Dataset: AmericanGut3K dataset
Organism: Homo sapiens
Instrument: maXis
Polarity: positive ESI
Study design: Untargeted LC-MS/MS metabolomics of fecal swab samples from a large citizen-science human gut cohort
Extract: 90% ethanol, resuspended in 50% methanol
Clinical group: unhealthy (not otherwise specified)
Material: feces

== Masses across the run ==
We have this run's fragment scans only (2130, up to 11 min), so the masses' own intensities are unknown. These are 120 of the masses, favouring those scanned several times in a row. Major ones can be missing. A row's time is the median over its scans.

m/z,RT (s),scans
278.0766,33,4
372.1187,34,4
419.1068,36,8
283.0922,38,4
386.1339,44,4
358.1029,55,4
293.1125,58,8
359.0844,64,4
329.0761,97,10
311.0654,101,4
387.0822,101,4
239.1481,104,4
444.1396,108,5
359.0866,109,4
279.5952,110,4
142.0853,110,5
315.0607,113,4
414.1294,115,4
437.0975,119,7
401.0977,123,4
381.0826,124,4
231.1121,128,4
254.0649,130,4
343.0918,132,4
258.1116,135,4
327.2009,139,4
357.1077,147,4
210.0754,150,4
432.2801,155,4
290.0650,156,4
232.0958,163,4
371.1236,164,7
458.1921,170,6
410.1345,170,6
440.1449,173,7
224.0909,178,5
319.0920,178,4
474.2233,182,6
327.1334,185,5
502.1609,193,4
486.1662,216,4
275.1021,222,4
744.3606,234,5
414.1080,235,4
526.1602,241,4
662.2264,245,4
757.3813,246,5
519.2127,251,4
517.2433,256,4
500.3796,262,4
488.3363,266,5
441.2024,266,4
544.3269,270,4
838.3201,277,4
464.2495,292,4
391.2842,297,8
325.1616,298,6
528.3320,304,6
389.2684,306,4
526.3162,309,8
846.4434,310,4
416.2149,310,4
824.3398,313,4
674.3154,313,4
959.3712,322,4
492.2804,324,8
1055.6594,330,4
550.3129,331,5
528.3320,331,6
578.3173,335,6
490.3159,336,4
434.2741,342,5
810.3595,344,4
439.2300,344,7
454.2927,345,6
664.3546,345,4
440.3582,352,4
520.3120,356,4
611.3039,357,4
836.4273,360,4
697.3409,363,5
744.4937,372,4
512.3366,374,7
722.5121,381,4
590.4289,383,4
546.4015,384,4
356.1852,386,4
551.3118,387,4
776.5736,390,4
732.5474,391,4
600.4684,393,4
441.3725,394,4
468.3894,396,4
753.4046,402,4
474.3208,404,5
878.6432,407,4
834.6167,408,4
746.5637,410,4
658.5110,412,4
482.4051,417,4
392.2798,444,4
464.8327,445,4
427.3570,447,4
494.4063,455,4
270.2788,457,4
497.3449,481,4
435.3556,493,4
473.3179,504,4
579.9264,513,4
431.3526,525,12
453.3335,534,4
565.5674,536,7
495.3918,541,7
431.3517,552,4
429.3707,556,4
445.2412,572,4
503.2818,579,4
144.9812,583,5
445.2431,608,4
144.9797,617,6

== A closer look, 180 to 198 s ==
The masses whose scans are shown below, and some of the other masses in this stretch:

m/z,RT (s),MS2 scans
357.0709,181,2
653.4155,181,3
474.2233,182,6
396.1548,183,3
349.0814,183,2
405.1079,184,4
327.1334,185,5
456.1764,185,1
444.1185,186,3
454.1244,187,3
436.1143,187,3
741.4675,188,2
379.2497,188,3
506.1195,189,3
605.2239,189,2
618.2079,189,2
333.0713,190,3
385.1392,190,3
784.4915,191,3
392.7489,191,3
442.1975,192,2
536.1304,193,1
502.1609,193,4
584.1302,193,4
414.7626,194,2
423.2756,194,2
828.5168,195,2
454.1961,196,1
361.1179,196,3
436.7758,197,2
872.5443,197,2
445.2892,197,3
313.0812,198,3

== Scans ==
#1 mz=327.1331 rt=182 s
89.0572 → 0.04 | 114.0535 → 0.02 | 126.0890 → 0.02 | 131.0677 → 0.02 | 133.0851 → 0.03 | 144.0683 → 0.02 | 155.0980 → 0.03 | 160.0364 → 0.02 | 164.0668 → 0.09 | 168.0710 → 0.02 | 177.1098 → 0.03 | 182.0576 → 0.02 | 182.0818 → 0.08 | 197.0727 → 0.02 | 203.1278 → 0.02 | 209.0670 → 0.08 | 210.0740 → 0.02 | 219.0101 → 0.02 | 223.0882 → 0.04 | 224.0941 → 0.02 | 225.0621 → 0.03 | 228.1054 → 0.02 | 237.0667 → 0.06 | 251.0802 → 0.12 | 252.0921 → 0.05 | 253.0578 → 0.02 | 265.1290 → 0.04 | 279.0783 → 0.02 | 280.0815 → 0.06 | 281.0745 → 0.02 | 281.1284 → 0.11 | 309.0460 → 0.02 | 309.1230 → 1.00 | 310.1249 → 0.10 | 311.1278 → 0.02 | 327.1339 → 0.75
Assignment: Likely formula C18H18N2O4 ([M+H]+, ion C18H19N2O4+). Estimated probability 0.87.
Annotated peaks:
  m/z 182.0818 C9H12NO3+ (C9H7NO lost)
  m/z 237.0667 C14H9N2O2+ (C4H10O2 lost)
  m/z 251.0802 C15H11N2O2+ (C3H8O2 lost)
  m/z 281.1284 C17H17N2O2+ (CH2O2 lost)
  m/z 309.1230 C18H17N2O3+ (H2O lost)
  m/z 327.1339 C18H19N2O4+ (precursor)

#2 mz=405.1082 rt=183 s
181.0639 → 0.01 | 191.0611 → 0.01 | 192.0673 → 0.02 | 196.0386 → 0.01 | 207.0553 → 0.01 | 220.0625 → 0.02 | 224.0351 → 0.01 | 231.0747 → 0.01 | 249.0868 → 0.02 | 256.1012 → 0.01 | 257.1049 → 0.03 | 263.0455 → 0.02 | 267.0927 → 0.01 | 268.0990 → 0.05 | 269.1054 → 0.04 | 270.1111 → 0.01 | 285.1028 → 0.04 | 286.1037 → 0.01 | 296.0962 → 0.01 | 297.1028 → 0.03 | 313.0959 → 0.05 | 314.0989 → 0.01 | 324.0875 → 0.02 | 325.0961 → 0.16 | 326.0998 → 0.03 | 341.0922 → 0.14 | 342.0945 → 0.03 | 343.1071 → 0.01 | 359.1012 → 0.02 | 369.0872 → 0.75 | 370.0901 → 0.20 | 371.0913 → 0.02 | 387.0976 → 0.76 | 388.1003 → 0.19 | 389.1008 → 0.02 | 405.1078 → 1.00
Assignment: Likely formula C22H16N2O6 ([M+H]+, ion C22H17N2O6+). Estimated probability 0.91.
Annotated peaks:
  m/z 269.1054 C19H13N2+ (C3H4O6 lost)
  m/z 285.1028 C19H13N2O+ (C3H4O5 lost)
  m/z 297.1028 C20H13N2O+ (C2H4O5 lost)
  m/z 313.0959 C20H13N2O2+ (C2H4O4 lost)
  m/z 325.0961 C21H13N2O2+ (CH4O4 lost)
  m/z 341.0922 C21H13N2O3+ (CH2O2 + H2O lost)
  m/z 369.0872 C22H13N2O4+ (2 H2O lost)
  m/z 387.0976 C22H15N2O5+ (H2O lost)
  m/z 405.1078 C22H17N2O6+ (precursor)

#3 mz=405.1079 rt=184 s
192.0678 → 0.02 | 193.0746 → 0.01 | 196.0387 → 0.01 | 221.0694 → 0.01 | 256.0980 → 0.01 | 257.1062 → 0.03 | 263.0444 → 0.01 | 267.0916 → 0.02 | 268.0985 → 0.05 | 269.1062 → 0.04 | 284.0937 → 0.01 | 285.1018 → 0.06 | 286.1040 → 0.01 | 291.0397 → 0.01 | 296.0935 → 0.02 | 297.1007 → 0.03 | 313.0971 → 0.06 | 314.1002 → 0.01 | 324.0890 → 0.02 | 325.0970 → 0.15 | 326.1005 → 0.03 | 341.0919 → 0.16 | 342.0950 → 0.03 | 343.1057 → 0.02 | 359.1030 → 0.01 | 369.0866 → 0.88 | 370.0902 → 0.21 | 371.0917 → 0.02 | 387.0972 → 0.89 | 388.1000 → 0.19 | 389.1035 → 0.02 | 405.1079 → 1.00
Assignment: Likely formula C22H16N2O6 ([M+H]+, ion C22H17N2O6+). Estimated probability 0.91.
Annotated peaks:
  m/z 269.1062 C19H13N2+ (C3H4O6 lost)
  m/z 285.1018 C19H13N2O+ (C3H4O5 lost)
  m/z 313.0971 C20H13N2O2+ (C2H4O4 lost)
  m/z 325.0970 C21H13N2O2+ (CH4O4 lost)
  m/z 341.0919 C21H13N2O3+ (CH2O2 + H2O lost)
  m/z 369.0866 C22H13N2O4+ (2 H2O lost)
  m/z 387.0972 C22H15N2O5+ (H2O lost)
  m/z 405.1079 C22H17N2O6+ (precursor)

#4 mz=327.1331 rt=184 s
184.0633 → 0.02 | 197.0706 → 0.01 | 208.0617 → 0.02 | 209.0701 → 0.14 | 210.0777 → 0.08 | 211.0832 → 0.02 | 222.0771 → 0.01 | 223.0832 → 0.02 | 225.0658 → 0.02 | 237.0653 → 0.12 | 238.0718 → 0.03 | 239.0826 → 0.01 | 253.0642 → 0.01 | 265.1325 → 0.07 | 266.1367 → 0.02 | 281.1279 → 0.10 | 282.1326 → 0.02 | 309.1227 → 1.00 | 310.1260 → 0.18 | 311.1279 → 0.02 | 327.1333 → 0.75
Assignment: Likely formula C18H18N2O4 ([M+H]+, ion C18H19N2O4+). Estimated probability 0.92.
Annotated peaks:
  m/z 209.0701 C13H9N2O+ (C5H10O3 lost)
  m/z 237.0653 C14H9N2O2+ (C4H10O2 lost)
  m/z 265.1325 C17H17N2O+ (CH2O3 lost)
  m/z 281.1279 C17H17N2O2+ (CH2O2 lost)
  m/z 309.1227 C18H17N2O3+ (H2O lost)
  m/z 327.1333 C18H19N2O4+ (precursor)

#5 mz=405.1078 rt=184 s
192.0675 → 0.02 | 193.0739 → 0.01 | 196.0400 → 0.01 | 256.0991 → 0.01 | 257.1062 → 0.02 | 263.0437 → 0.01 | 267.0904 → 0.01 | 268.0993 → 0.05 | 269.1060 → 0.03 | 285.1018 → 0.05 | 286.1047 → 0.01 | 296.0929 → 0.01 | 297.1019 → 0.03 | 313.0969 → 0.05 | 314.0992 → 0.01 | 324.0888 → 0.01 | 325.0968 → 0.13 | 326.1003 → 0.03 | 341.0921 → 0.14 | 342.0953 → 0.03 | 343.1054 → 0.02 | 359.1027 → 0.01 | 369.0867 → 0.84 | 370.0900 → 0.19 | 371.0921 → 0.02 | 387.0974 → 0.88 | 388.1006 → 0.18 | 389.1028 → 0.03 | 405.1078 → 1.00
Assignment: Likely formula C22H16N2O6 ([M+H]+, ion C22H17N2O6+). Estimated probability 0.92.
Annotated peaks:
  m/z 285.1018 C19H13N2O+ (C3H4O5 lost)
  m/z 313.0969 C20H13N2O2+ (C2H4O4 lost)
  m/z 325.0968 C21H13N2O2+ (CH4O4 lost)
  m/z 341.0921 C21H13N2O3+ (CH2O2 + H2O lost)
  m/z 369.0867 C22H13N2O4+ (2 H2O lost)
  m/z 387.0974 C22H15N2O5+ (H2O lost)
  m/z 405.1078 C22H17N2O6+ (precursor)

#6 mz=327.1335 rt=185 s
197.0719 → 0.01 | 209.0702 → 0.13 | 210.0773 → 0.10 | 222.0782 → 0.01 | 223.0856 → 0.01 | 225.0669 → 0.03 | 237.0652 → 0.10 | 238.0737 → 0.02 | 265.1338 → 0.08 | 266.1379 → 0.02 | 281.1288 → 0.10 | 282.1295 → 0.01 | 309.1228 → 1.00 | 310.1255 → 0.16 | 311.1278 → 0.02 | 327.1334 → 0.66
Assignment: Likely formula C18H18N2O4 ([M+H]+, ion C18H19N2O4+). Estimated probability 0.92.
Annotated peaks:
  m/z 209.0702 C13H9N2O+ (C5H10O3 lost)
  m/z 237.0652 C14H9N2O2+ (C4H10O2 lost)
  m/z 265.1338 C17H17N2O+ (CH2O3 lost)
  m/z 281.1288 C17H17N2O2+ (CH2O2 lost)
  m/z 309.1228 C18H17N2O3+ (H2O lost)
  m/z 327.1334 C18H19N2O4+ (precursor)

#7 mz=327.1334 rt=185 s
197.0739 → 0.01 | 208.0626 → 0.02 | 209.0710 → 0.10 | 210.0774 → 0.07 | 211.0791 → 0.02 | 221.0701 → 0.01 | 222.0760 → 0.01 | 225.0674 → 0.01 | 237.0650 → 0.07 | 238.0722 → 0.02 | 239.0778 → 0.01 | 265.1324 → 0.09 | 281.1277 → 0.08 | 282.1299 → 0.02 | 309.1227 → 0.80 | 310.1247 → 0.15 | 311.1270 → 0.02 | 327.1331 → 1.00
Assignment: Likely formula C18H18N2O4 ([M+H]+, ion C18H19N2O4+). Estimated probability 0.92.
Annotated peaks:
  m/z 209.0710 C13H9N2O+ (C5H10O3 lost)
  m/z 237.0650 C14H9N2O2+ (C4H10O2 lost)
  m/z 265.1324 C17H17N2O+ (CH2O3 lost)
  m/z 281.1277 C17H17N2O2+ (CH2O2 lost)
  m/z 309.1227 C18H17N2O3+ (H2O lost)
  m/z 327.1331 C18H19N2O4+ (precursor)

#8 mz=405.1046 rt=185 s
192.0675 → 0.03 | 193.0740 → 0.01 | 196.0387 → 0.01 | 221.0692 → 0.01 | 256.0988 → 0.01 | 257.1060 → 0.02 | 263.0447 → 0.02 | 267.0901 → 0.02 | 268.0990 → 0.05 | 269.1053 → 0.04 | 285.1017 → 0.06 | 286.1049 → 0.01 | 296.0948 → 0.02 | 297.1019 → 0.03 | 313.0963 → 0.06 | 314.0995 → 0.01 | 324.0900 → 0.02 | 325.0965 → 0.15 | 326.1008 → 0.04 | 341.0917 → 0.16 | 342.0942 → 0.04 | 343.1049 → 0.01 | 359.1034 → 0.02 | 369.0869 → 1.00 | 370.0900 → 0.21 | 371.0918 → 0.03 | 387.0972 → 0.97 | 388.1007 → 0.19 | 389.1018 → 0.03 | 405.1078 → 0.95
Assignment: Likely formula C22H16N2O6 ([M+H]+, ion C22H17N2O6+). Estimated probability 0.91.
Annotated peaks:
  m/z 269.1053 C19H13N2+ (C3H4O6 lost)
  m/z 285.1017 C19H13N2O+ (C3H4O5 lost)
  m/z 313.0963 C20H13N2O2+ (C2H4O4 lost)
  m/z 325.0965 C21H13N2O2+ (CH4O4 lost)
  m/z 341.0917 C21H13N2O3+ (CH2O2 + H2O lost)
  m/z 369.0869 C22H13N2O4+ (2 H2O lost)
  m/z 387.0972 C22H15N2O5+ (H2O lost)
  m/z 405.1078 C22H17N2O6+ (precursor)

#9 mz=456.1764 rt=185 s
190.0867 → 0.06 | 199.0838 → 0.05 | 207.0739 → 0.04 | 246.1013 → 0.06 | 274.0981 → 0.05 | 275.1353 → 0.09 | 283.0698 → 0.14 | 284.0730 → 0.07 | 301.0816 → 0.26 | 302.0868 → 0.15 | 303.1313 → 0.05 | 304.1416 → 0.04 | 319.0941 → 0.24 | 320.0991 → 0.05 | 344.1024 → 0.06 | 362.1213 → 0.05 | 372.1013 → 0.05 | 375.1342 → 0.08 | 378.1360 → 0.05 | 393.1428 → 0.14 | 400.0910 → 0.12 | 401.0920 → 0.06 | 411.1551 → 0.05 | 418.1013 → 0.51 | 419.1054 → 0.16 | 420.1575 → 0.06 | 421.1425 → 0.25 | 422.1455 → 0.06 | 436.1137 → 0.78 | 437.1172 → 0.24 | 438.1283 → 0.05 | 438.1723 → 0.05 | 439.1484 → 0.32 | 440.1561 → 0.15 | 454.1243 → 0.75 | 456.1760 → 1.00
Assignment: Best ion formula, uncertain: C23H26N3O7+.

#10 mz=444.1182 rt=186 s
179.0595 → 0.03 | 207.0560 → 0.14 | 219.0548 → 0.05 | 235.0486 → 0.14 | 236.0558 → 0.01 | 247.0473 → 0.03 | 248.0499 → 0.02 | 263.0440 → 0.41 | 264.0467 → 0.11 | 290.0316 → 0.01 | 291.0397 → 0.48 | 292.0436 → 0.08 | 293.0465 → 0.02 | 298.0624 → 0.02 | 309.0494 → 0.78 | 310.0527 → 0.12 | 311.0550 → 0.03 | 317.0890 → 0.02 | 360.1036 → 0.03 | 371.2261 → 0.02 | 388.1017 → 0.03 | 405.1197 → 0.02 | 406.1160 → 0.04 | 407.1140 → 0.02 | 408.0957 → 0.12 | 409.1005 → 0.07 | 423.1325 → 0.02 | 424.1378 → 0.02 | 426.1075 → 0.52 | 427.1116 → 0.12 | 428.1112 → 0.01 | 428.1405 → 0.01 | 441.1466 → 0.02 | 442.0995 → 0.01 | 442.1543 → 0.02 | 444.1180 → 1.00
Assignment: Precursor loses H2O to 426.1075, 2 H2O to 408.0957.

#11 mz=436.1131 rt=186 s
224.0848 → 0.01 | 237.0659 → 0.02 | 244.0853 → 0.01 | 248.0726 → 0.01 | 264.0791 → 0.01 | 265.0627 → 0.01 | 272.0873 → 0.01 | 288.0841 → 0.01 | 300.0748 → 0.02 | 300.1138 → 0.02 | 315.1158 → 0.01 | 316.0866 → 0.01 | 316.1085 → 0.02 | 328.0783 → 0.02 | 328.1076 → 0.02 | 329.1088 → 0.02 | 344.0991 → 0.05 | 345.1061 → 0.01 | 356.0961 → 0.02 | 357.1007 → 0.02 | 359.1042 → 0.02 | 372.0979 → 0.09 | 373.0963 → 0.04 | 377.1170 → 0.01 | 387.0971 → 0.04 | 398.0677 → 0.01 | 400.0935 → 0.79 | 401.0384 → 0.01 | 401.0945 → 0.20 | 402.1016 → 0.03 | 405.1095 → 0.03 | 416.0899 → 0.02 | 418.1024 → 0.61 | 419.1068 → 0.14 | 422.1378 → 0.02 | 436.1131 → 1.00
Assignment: Precursor loses H2O to 418.1024, CH2O2 + H2O to 372.0979.

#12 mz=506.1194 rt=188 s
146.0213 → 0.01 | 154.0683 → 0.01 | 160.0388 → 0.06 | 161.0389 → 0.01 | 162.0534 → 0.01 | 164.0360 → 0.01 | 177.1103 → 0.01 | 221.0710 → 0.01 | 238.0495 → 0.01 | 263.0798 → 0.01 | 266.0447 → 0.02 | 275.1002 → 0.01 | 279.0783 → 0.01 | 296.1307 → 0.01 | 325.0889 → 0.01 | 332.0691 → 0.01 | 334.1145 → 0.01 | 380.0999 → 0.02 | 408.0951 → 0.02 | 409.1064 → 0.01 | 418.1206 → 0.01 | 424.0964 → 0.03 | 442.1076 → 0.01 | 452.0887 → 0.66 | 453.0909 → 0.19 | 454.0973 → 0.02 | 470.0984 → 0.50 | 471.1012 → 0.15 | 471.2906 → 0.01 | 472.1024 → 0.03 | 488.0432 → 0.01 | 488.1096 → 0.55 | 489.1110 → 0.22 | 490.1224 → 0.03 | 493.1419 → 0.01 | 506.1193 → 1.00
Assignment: Precursor loses H2O to 488.1096, 2 H2O to 470.0984, 3 H2O to 452.0887.

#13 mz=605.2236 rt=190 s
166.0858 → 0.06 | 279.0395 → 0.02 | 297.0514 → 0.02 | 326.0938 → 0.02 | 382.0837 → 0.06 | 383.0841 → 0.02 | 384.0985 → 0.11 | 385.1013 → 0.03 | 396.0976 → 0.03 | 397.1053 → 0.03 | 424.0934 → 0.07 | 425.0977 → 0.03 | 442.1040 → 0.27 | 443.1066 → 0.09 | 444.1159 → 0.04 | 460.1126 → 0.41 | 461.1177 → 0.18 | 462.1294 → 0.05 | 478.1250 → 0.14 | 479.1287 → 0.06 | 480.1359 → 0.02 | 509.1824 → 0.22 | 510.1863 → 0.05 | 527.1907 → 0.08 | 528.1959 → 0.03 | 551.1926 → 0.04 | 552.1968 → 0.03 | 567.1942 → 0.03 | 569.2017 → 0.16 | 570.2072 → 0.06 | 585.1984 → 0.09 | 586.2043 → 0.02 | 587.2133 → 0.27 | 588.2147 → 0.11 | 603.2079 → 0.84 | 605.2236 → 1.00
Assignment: Ranked ion formulas (unconfirmed): C31H33N4O9+ 0.20; C29H32F3N4O7+ 0.20. Precursor loses H2O to 587.2133, 2 H2O to 569.2017.

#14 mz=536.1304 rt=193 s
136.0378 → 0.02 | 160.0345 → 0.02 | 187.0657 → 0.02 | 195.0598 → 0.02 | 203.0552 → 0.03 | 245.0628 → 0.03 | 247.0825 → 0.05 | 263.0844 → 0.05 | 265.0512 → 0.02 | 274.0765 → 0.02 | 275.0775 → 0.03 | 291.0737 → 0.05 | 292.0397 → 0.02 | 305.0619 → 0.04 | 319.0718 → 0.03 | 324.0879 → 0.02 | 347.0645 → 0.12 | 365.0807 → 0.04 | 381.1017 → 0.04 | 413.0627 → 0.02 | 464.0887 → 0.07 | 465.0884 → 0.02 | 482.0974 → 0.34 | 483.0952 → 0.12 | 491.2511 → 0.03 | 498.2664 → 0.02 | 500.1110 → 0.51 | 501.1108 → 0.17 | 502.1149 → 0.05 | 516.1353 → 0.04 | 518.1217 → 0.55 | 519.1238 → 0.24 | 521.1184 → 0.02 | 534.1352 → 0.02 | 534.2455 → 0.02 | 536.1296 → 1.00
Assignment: Ranked ion formulas (unconfirmed): C21H25F3N3O8S+ 0.14. Precursor loses 3 H2O to 482.0974.

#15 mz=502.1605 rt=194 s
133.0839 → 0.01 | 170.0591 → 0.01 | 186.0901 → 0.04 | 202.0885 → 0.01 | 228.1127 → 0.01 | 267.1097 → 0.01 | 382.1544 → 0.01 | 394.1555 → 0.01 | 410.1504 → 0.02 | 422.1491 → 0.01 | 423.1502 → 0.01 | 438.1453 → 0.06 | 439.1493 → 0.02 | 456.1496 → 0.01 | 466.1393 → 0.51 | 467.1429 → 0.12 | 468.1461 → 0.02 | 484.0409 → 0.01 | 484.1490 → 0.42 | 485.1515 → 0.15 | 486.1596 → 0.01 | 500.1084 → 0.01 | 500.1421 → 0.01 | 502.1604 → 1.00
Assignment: Precursor loses H2O to 484.1490, 2 H2O to 466.1393, CH2O2 + H2O to 438.1453.

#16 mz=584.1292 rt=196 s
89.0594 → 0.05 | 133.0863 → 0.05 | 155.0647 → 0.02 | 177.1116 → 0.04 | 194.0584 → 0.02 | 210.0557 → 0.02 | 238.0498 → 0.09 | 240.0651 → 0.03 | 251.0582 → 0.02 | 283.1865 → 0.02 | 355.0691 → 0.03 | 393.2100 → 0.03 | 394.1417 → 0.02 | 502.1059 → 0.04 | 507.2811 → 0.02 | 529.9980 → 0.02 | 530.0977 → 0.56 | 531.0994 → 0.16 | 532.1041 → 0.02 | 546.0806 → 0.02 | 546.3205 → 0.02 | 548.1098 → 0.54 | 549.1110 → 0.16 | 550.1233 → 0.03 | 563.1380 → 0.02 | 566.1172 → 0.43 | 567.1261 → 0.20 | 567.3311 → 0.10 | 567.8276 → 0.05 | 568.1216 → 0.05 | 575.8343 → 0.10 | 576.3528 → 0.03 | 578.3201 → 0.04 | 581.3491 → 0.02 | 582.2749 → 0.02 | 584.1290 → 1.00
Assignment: Best ion formula, uncertain: C30H22N3O10+. Estimated probability 0.55.
Annotated peaks:
  m/z 89.0594 C4H9O2+
  m/z 194.0584 C13H8NO+
  m/z 238.0498 C14H8NO3+
  m/z 240.0651 C14H10NO3+
  m/z 355.0691 C21H11N2O4+
  m/z 530.0977 C30H16N3O7+ (3 H2O lost)
  m/z 548.1098 C30H18N3O8+ (2 H2O lost)
  m/z 566.1172 C30H20N3O9+ (H2O lost)
  m/z 567.1261 C30H21N3O9+•
  m/z 584.1290 C30H22N3O10+ (precursor)

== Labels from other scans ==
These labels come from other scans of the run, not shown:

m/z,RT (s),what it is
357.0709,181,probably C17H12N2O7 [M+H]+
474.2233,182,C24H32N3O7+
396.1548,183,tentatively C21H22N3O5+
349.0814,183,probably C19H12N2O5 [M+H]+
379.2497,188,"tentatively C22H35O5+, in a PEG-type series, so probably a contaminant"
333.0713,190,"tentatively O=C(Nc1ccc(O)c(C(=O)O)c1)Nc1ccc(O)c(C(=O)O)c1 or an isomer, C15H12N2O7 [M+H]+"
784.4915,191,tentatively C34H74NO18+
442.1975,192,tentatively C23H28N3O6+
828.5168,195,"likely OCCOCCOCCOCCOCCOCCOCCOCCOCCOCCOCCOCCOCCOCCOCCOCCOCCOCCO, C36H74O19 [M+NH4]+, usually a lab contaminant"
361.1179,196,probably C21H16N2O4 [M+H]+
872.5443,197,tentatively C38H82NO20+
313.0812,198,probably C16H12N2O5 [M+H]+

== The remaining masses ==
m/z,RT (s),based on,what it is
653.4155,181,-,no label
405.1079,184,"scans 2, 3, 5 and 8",probably C22H16N2O6 [M+H]+
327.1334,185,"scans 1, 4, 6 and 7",probably C18H18N2O4 [M+H]+
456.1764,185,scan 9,tentatively C23H26N3O7+
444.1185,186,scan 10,no label
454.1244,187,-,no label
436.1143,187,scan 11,no label
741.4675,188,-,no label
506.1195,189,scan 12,no label
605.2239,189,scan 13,no label
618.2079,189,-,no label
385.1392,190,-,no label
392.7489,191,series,"likely an ethoxylated polymer, in a series 44.026 Da apart in neutral mass"
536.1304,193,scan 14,no label
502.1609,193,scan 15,no label
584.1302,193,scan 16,tentatively C30H22N3O10+
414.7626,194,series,"likely an ethoxylated polymer, in a series 44.026 Da apart in neutral mass"
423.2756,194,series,"likely an ethoxylated polymer, in a series 44.026 Da apart in neutral mass"
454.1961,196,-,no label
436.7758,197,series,"likely an ethoxylated polymer, in a series 44.026 Da apart in neutral mass"
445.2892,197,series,"likely an ethoxylated polymer, in a series 44.026 Da apart in neutral mass"